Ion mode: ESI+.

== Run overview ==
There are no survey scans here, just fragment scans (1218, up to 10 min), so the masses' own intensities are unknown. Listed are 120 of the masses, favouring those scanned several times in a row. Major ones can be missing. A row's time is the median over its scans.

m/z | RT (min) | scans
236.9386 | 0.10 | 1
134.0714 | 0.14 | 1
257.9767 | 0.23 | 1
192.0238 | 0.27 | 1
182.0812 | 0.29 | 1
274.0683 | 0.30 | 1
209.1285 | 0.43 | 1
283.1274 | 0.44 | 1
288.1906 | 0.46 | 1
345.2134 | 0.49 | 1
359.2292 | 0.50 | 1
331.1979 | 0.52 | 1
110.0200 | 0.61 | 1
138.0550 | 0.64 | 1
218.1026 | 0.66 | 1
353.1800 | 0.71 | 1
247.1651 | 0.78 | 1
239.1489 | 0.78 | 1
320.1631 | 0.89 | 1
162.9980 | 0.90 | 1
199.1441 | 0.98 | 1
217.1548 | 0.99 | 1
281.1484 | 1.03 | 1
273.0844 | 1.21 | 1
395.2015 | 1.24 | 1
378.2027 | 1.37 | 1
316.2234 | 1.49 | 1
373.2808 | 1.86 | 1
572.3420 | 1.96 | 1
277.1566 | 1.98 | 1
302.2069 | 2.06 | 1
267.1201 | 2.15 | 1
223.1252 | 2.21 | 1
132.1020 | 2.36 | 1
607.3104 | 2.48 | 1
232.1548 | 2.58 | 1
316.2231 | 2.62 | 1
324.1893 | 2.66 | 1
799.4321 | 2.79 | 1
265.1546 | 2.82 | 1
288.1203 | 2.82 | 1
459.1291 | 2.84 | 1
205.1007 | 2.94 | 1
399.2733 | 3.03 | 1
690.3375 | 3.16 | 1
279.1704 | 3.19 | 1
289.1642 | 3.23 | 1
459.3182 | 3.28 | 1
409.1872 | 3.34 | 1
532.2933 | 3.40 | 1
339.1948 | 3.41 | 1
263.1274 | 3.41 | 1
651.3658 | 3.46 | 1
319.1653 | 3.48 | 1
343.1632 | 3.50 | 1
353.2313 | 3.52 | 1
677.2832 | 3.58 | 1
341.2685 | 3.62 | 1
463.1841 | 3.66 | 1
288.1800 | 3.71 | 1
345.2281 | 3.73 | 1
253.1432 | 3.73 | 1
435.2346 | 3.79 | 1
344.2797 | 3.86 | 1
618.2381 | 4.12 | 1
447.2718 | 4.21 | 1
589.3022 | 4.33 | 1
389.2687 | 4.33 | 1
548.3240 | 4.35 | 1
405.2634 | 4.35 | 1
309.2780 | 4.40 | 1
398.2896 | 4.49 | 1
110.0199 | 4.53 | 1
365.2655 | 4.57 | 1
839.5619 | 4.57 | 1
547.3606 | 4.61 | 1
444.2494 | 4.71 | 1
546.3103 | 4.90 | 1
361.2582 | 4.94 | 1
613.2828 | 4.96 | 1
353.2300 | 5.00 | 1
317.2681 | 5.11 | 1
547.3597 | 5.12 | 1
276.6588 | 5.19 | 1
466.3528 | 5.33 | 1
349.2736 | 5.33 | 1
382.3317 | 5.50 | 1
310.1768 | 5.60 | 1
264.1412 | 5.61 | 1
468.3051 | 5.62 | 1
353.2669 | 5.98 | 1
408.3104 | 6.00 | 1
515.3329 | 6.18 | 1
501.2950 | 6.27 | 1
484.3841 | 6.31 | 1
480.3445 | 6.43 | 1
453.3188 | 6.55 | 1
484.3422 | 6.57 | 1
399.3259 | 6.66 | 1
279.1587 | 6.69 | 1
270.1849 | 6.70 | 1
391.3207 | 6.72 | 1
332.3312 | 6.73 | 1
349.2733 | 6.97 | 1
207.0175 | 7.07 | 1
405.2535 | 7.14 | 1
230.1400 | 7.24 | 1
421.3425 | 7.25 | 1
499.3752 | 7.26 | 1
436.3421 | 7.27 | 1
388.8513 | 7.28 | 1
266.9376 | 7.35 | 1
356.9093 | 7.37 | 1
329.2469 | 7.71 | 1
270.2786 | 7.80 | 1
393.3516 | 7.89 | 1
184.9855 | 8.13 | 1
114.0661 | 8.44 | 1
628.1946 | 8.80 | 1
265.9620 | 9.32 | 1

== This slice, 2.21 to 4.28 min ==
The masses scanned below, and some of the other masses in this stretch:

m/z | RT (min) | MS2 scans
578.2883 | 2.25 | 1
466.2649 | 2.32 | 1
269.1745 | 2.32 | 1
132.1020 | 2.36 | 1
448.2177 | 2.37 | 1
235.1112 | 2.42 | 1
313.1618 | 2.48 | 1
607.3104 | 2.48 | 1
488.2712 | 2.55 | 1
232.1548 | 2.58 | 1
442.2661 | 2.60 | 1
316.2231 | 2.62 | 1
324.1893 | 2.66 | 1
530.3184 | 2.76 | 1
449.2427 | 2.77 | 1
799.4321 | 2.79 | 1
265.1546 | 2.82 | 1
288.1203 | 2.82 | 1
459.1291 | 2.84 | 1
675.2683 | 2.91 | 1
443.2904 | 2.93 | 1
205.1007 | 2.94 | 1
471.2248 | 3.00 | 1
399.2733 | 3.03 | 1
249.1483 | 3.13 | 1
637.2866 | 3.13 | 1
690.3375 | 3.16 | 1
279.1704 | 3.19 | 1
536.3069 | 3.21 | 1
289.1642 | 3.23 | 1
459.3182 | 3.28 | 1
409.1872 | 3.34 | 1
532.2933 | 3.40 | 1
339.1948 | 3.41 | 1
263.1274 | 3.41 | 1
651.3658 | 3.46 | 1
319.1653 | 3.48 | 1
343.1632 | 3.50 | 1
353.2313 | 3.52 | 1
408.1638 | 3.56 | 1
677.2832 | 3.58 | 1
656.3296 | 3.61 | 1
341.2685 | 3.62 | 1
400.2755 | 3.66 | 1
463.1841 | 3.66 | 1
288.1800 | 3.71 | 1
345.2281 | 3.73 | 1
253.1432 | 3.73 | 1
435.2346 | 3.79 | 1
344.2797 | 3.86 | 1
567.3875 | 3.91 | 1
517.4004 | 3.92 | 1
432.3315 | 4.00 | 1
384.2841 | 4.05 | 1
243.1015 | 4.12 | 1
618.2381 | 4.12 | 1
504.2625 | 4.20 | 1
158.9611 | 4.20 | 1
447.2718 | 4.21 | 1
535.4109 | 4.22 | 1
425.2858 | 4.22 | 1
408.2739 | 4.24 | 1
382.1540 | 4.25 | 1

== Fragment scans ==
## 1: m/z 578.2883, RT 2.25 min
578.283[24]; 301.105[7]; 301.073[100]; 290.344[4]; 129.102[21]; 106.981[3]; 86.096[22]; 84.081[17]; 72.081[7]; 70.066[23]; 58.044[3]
Likely formula C24H41N7O8 ([M+Na]+, ion C24H41N7NaO8+). This ion alone may not settle the call.
Annotated peaks: m/z 129.102 C6H13N2O+; m/z 86.096 C5H12N+; m/z 84.081 C5H10N+; m/z 72.081 C4H10N+; m/z 70.066 C4H8N+

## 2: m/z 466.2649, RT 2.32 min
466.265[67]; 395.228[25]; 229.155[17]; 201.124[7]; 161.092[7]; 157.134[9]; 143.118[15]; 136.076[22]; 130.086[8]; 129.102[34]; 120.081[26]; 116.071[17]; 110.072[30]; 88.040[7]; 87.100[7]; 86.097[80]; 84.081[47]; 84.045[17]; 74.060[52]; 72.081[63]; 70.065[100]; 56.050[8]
Tentative composition C21H40NO10+. A better scan would help confirm this.
Annotated peaks: m/z 466.265 C21H40NO10+ (precursor); m/z 395.228 C18H35O9+

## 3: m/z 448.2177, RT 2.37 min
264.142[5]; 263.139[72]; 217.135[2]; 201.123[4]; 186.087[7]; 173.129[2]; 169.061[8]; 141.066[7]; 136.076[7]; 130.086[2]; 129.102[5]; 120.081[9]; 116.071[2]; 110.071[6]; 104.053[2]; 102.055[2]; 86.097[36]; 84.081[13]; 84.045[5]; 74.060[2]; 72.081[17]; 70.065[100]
Likely formula C21H29N5O6 ([M+H]+, ion C21H30N5O6+).
Possible structures for C21H29N5O6 [M+H]+ (probability): CC(NC(=O)C(N)CC(N)=O)C(=O)N1CCCC1C(=O)NC(Cc1ccccc1)C(=O)O (in silico) (0.13); NCC(=O)NC(CCC(N)=O)C(=O)N1CCCC1C(=O)NC(Cc1ccccc1)C(=O)O (0.10); none of these (0.77)
Annotated peaks: m/z 263.139 C14H19N2O3+; m/z 201.123 C9H17N2O3+; m/z 186.087 C7H12N3O3+; m/z 169.061 C7H9N2O3+; m/z 141.066 C6H9N2O2+; m/z 136.076 C8H10NO+; m/z 129.102 C6H13N2O+; m/z 120.081 C8H10N+; m/z 110.071 C5H8N3+; m/z 86.097 C5H12N+; m/z 84.081 C5H10N+; m/z 84.045 C4H6NO+; m/z 72.081 C4H10N+; m/z 70.065 C4H8N+

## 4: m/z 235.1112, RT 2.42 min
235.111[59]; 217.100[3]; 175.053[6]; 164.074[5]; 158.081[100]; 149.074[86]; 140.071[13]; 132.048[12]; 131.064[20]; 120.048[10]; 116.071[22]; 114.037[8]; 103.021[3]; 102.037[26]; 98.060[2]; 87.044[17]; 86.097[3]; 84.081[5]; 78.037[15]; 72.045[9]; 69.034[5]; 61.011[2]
Likely formula C9H18N2O3S ([M+H]+, ion C9H19N2O3S+).
Possible structures for C9H18N2O3S [M+H]+ (probability): CC(O)CC(=O)NCCC(=O)NCCS (in silico) (0.13); none of these (0.87)
Annotated peaks: m/z 235.111 C9H19N2O3S+ (precursor); m/z 175.053 C6H11N2O2S+; m/z 164.074 C6H14NO2S+; m/z 158.081 C7H12NO3+; m/z 149.074 C5H13N2OS+; m/z 140.071 C7H10NO2+; m/z 132.048 C5H10NOS+; m/z 131.064 C5H11N2S+; m/z 120.048 C4H10NOS+; m/z 116.071 C5H10NO2+; m/z 114.037 C5H8NS+; m/z 102.037 C4H8NS+; m/z 87.044 C4H7O2+; m/z 84.081 C5H10N+; m/z 78.037 C2H8NS+; m/z 72.045 C3H6NO+; m/z 69.034 C4H5O+

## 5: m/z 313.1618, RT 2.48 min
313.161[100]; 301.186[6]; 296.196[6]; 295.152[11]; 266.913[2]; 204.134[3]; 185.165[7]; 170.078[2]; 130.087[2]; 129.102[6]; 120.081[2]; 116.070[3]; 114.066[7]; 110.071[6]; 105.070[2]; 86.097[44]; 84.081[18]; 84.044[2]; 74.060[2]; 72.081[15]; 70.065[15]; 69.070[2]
Formula C12H20N6O4 ([M+H]+), rings plus double bonds: 6. No structure assigned.
Annotated peaks: m/z 313.161 C12H21N6O4+ (precursor); m/z 295.152 C12H19N6O3+; m/z 204.134 C8H18N3O3+; m/z 185.165 C10H21N2O+; m/z 130.087 C6H12NO2+; m/z 129.102 C6H13N2O+; m/z 120.081 C8H10N+; m/z 116.070 C5H10NO2+; m/z 114.066 C4H8N3O+; m/z 110.071 C5H8N3+; m/z 86.097 C5H12N+; m/z 84.081 C5H10N+; m/z 74.060 C3H8NO+; m/z 72.081 C4H10N+; m/z 70.065 C4H8N+; m/z 69.070 C5H9+

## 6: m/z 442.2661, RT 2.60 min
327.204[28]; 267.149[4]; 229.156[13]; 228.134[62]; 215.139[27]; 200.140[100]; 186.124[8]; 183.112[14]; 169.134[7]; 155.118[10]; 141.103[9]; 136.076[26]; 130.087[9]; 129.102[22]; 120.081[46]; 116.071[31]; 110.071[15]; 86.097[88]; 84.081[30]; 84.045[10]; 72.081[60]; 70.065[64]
Likely formula C20H35N5O6 ([M+H]+, ion C20H36N5O6+). Likely class: Carboxylic acids and derivatives.
Possible structures for C20H35N5O6 [M+H]+ (probability): CCC(C)C(NC(=O)C(N)CC(N)=O)C(=O)NC(C(=O)N1CCCC1C(=O)O)C(C)C (in silico) (0.10); CC(C)CC(NC(=O)C(N)CC(N)=O)C(=O)NC(C(=O)N1CCCC1C(=O)O)C(C)C (in silico) (0.03); none of these (0.87)
Annotated peaks: m/z 327.204 C15H27N4O4+; m/z 228.134 C10H18N3O3+; m/z 215.139 C10H19N2O3+; m/z 200.140 C9H18N3O2+; m/z 186.124 C8H16N3O2+; m/z 183.112 C9H15N2O2+; m/z 169.134 C9H17N2O+; m/z 155.118 C8H15N2O+; m/z 141.103 C7H13N2O+; m/z 136.076 C8H10NO+; m/z 130.087 C6H12NO2+; m/z 129.102 C6H13N2O+; m/z 120.081 C8H10N+; m/z 116.071 C5H10NO2+; m/z 110.071 C5H8N3+; m/z 86.097 C5H12N+; m/z 84.081 C5H10N+; m/z 84.045 C4H6NO+; m/z 72.081 C4H10N+; m/z 70.065 C4H8N+

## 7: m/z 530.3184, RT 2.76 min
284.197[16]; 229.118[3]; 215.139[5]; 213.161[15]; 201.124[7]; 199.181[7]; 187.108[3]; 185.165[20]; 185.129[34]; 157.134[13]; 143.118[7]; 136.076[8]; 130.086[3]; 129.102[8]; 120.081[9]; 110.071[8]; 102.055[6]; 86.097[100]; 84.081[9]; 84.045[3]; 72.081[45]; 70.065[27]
The ion is C24H44N5O8+. Likely class: Carboxylic acids and derivatives.
Annotated peaks: m/z 284.197 C14H26N3O3+; m/z 215.139 C10H19N2O3+; m/z 213.161 C11H21N2O2+; m/z 201.124 C9H17N2O3+; m/z 199.181 C11H23N2O+; m/z 185.165 C10H21N2O+; m/z 185.129 C9H17N2O2+; m/z 157.134 C8H17N2O+; m/z 143.118 C7H15N2O+; m/z 136.076 C8H10NO+; m/z 129.102 C6H13N2O+; m/z 120.081 C8H10N+; m/z 110.071 C5H8N3+; m/z 102.055 C4H8NO2+; m/z 86.097 C5H12N+; m/z 84.081 C5H10N+; m/z 72.081 C4H10N+; m/z 70.065 C4H8N+

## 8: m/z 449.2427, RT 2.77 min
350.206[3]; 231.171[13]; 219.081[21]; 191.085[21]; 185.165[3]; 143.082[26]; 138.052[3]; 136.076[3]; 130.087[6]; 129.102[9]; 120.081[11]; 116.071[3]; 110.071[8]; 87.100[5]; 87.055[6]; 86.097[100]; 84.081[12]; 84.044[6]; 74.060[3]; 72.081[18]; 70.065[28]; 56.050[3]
Tentative composition C19H37N4O6S+. A better scan would help confirm this.
Possible structures for C19H36N4O6S [M+H]+ (probability): CCC(C)C(NC(=O)C(NC(=O)C(N)CO)C(C)C)C(=O)NC(CCSC)C(=O)O (0.13); CSCCC(NC(=O)C(CC(C)C)NC(=O)C(NC(=O)C(N)CO)C(C)C)C(=O)O (in silico) (0.09); none of these (0.78)
Annotated peaks: m/z 231.171 C11H23N2O3+; m/z 191.085 C7H15N2O2S+; m/z 143.082 C6H11N2O2+; m/z 130.087 C6H12NO2+; m/z 129.102 C6H13N2O+; m/z 120.081 C8H10N+; m/z 110.071 C5H8N3+; m/z 87.055 C3H7N2O+; m/z 86.097 C5H12N+; m/z 84.081 C5H10N+; m/z 84.044 C4H6NO+; m/z 72.081 C4H10N+; m/z 70.065 C4H8N+

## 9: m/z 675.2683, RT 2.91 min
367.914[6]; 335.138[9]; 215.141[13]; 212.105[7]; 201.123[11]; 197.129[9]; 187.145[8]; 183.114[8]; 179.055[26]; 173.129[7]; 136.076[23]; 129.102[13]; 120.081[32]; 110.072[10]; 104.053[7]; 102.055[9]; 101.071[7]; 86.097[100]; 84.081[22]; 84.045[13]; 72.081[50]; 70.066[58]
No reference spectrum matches. Tentative formulas, best first: C38H40N2NaO8+, score 0.09. Small ions: 136.076 C8H10NO+, 129.102 C6H13N2O+, 120.081 C8H10N+, 102.055 C4H8NO2+, 101.071 C4H9N2O+, 86.097 C5H12N+, 84.081 C5H10N+, 84.045 C4H6NO+, 72.081 C4H10N+, 70.066 C4H8N+.

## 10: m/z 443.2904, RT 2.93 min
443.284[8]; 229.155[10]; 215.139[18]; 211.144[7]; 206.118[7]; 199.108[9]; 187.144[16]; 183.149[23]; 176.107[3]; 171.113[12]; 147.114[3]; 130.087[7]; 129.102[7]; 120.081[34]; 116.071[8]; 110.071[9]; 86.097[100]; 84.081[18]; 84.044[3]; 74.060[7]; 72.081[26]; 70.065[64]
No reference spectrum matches. Tentative formulas, best first: C26H39N2O4+, score 0.70. If right, neutral C26H38N2O4, [M+H]+. If C26H39N2O4+: assigned product ions: 229.155 C11H21N2O3+, 215.139 C10H19N2O3+, 211.144 C11H19N2O2+, 206.118 C12H16NO2+, 199.108 C9H15N2O3+, 187.144 C9H19N2O2+, 183.149 C10H19N2O+, 171.113 C8H15N2O2+, 130.087 C6H12NO2+, 129.102 C6H13N2O+, 120.081 C8H10N+, 116.071 C5H10NO2+, 86.097 C5H12N+, 84.081 C5H10N+, 74.060 C3H8NO+, 72.081 C4H10N+, 70.065 C4H8N+.

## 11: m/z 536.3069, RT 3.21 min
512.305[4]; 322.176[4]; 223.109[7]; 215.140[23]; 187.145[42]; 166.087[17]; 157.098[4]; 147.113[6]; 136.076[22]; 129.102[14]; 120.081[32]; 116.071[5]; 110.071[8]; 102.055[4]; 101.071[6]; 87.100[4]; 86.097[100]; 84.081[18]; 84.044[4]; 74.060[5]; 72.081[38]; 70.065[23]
Likely formula C26H41N5O7 ([M+H]+, ion C26H42N5O7+).
Annotated peaks: m/z 322.176 C16H24N3O4+; m/z 223.109 C11H15N2O3+; m/z 215.140 C10H19N2O3+; m/z 187.145 C9H19N2O2+; m/z 166.087 C9H12NO2+; m/z 157.098 C7H13N2O2+; m/z 147.113 C6H15N2O2+; m/z 136.076 C8H10NO+; m/z 129.102 C6H13N2O+; m/z 120.081 C8H10N+; m/z 116.071 C5H10NO2+; m/z 110.071 C5H8N3+; m/z 102.055 C4H8NO2+; m/z 101.071 C4H9N2O+; m/z 86.097 C5H12N+; m/z 84.081 C5H10N+; m/z 84.044 C4H6NO+; m/z 74.060 C3H8NO+; m/z 72.081 C4H10N+; m/z 70.065 C4H8N+

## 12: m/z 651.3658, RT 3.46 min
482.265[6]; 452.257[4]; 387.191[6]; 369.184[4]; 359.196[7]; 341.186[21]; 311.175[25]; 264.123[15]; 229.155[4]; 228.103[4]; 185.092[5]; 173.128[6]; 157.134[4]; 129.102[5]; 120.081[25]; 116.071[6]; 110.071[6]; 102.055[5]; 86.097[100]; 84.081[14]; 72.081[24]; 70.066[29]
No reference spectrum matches. No confident formula. Small ions: 129.102 C6H13N2O+, 120.081 C8H10N+, 116.071 C5H10NO2+, 110.071 C5H8N3+, 102.055 C4H8NO2+, 86.097 C5H12N+, 84.081 C5H10N+, 72.081 C4H10N+, 70.066 C4H8N+.

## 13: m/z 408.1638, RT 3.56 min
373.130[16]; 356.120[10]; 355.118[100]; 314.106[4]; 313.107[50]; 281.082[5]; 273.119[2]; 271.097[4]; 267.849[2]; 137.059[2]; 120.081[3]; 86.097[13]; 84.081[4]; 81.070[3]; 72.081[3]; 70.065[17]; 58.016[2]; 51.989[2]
Likely formula C20H22O8 ([M+NH4]+, ion C20H26NO8+).
Possible structures for C20H22O8 [M+NH4]+ (probability): COc1cc(CCC(=O)O)cc(-c2cc(CCC(=O)O)cc(OC)c2O)c1O (0.43); COc1ccc(-c2c(C(=O)O)cc(OC)c(OC)c2OC)c(CCC(=O)O)c1 (0.05); none of these (0.52)
Annotated peaks: m/z 373.130 C20H21O7+; m/z 355.118 C20H19O6+; m/z 313.107 C18H17O5+; m/z 281.082 C17H13O4+

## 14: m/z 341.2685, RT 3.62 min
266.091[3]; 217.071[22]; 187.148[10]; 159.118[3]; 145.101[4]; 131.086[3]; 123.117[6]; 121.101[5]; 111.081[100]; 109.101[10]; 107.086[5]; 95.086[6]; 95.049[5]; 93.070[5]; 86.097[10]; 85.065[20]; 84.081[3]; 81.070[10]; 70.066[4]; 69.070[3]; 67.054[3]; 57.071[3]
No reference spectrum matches. No confident formula. Small ions: 123.117 C9H15+, 121.101 C9H13+, 111.081 C7H11O+, 109.101 C8H13+, 95.086 C7H11+, 86.097 C5H12N+, 85.065 C5H9O+, 81.070 C6H9+.

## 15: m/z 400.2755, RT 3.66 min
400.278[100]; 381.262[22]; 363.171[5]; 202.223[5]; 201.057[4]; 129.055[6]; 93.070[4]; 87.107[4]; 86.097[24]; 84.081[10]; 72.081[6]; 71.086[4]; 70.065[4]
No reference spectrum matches. No confident formula. Small ions: 129.055 C6H9O3+, 93.070 C7H9+, 86.097 C5H12N+, 84.081 C5H10N+, 72.081 C4H10N+, 71.086 C5H11+, 70.065 C4H8N+.

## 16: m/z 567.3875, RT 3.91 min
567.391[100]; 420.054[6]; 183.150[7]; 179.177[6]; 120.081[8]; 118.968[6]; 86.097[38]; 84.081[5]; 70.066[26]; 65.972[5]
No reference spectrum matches. No confident formula. Small ions: 120.081 C8H10N+, 86.097 C5H12N+, 84.081 C5H10N+, 70.066 C4H8N+.

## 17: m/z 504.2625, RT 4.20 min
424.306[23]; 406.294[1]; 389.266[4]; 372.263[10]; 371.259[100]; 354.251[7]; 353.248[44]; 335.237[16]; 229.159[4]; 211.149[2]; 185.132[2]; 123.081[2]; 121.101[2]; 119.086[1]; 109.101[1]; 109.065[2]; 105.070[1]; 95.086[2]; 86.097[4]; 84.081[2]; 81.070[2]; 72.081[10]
Tentative composition C24H42NO8S+.

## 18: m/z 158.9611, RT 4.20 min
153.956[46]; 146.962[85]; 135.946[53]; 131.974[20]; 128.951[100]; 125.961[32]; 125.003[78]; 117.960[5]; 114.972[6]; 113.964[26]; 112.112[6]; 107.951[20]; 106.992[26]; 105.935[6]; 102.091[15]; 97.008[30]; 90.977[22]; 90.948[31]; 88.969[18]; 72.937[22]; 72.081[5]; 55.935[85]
Likely inorganic or metal-containing ion.

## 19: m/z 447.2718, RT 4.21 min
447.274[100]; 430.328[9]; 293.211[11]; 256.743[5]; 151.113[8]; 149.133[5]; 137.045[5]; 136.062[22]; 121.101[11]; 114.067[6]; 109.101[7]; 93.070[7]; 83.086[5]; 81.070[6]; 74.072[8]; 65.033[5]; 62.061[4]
Tentative composition C24H40NaO6+. A better scan would help confirm this.
Annotated peaks: m/z 447.274 C24H40NaO6+ (precursor); m/z 293.211 C18H29O3+; m/z 151.113 C10H15O+; m/z 149.133 C11H17+; m/z 137.045 C4H9O5+; m/z 121.101 C9H13+; m/z 109.101 C8H13+; m/z 93.070 C7H9+; m/z 83.086 C6H11+; m/z 81.070 C6H9+

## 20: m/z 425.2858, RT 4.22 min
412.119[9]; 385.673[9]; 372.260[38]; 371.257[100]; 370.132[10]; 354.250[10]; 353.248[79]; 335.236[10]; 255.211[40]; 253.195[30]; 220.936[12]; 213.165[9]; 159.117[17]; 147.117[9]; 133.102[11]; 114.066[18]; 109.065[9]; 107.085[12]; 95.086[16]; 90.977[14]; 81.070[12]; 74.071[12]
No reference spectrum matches. No confident formula. Small ions: 159.117 C12H15+, 147.117 C11H15+, 133.102 C10H13+, 114.066 C4H8N3O+, 109.065 C7H9O+, 107.085 C8H11+, 95.086 C7H11+, 81.070 C6H9+, 74.071 C2H8N3+.

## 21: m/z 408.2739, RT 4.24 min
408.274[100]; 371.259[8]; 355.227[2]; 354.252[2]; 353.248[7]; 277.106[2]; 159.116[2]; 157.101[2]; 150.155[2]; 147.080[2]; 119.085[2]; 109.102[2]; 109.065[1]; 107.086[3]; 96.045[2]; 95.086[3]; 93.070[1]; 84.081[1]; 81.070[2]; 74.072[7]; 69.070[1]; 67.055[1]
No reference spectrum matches. No confident formula. Small ions: 157.101 C12H13+, 119.085 C9H11+, 109.102 C8H13+, 107.086 C8H11+, 96.045 C5H6NO+, 95.086 C7H11+, 93.070 C7H9+, 84.081 C5H10N+, 81.070 C6H9+, 74.072 C2H8N3+, 69.070 C5H9+, 67.055 C5H7+.

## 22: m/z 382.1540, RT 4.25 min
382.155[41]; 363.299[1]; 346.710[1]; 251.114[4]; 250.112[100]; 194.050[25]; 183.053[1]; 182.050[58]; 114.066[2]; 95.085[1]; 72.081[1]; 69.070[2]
Likely CSc1nc(NCC=C(C)C)c2ncn(C3OC(CO)C(O)C3O)c2n1 (C16H23N5O4S, [M+H]+). Likely class: Purine nucleosides.
Possible structures for C16H23N5O4S [M+H]+ (probability): CSc1nc(NCC=C(C)C)c2ncn(C3OC(CO)C(O)C3O)c2n1 (0.75); none of these (0.25)
Annotated peaks: m/z 382.155 C16H24N5O4S+ (precursor); m/z 250.112 C11H16N5S+ from *n1cnc2c(NCC=C(C)C)nc(SC)nc21; m/z 194.050 C7H8N5S+; m/z 182.050 C6H8N5S+

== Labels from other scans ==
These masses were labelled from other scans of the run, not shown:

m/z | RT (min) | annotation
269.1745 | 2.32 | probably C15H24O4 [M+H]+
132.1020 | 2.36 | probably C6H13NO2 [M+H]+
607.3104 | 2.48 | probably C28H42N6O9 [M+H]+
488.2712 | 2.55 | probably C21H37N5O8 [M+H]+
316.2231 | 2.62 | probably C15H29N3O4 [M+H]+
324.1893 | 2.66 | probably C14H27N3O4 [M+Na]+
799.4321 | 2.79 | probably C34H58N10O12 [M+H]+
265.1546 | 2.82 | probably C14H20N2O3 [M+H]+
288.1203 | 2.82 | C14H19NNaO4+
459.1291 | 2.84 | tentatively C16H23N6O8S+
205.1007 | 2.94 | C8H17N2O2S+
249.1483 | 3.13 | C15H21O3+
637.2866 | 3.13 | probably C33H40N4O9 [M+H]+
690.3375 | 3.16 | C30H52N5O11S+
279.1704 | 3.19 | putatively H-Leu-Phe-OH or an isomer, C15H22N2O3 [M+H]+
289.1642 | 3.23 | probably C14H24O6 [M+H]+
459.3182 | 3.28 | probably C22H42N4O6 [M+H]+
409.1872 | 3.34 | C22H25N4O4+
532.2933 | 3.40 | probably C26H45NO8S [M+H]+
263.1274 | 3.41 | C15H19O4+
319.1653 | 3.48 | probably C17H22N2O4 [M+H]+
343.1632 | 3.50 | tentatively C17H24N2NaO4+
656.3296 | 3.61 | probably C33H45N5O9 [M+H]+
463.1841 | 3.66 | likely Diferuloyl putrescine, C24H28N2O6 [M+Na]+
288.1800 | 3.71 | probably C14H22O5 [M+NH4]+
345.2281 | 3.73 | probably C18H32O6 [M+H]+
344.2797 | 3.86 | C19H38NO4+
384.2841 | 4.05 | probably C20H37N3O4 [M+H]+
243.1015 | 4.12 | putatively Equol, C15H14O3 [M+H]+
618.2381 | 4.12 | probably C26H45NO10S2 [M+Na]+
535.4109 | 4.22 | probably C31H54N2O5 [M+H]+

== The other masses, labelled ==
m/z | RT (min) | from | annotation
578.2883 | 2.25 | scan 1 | probably C24H41N7O8 [M+Na]+
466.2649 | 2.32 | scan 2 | tentatively C21H40NO10+
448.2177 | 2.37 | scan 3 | probably C21H29N5O6 [M+H]+
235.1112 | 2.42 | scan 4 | probably C9H18N2O3S [M+H]+
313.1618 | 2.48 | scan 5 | probably C12H20N6O4 [M+H]+
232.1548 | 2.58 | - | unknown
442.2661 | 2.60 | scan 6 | probably C20H35N5O6 [M+H]+
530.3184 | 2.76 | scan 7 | C24H44N5O8+
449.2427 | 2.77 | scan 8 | tentatively C19H37N4O6S+
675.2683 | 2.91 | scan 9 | unknown
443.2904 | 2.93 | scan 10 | unknown
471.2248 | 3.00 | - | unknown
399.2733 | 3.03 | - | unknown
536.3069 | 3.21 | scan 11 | probably C26H41N5O7 [M+H]+
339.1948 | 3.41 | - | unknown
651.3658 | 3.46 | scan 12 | unknown
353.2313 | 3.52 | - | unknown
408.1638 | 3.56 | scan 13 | probably C20H22O8 [M+NH4]+
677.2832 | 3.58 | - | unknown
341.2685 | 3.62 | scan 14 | unknown
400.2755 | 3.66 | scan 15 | unknown
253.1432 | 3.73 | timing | probably [M+H-H2O]+ of the molecule that gives 288.1800 (C14H22O5)
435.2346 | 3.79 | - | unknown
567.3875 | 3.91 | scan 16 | unknown
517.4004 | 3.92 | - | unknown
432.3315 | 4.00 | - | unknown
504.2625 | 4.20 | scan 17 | tentatively C24H42NO8S+
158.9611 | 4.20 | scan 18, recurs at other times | probably an inorganic or metal-containing ion (perhaps background, or a peak's tail)
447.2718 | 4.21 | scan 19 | tentatively C24H40NaO6+
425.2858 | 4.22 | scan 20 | unknown
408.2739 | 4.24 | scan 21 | unknown
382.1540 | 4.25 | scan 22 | likely CSc1nc(NCC=C(C)C)c2ncn(C3OC(CO)C(O)C3O)c2n1, C16H23N5O4S [M+H]+

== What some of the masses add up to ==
- At 3.71 min, 2 masses probably come from one molecule, C14H22O5: 288.1800 [M+NH4]+ and 253.1432 [M+H-H2O]+.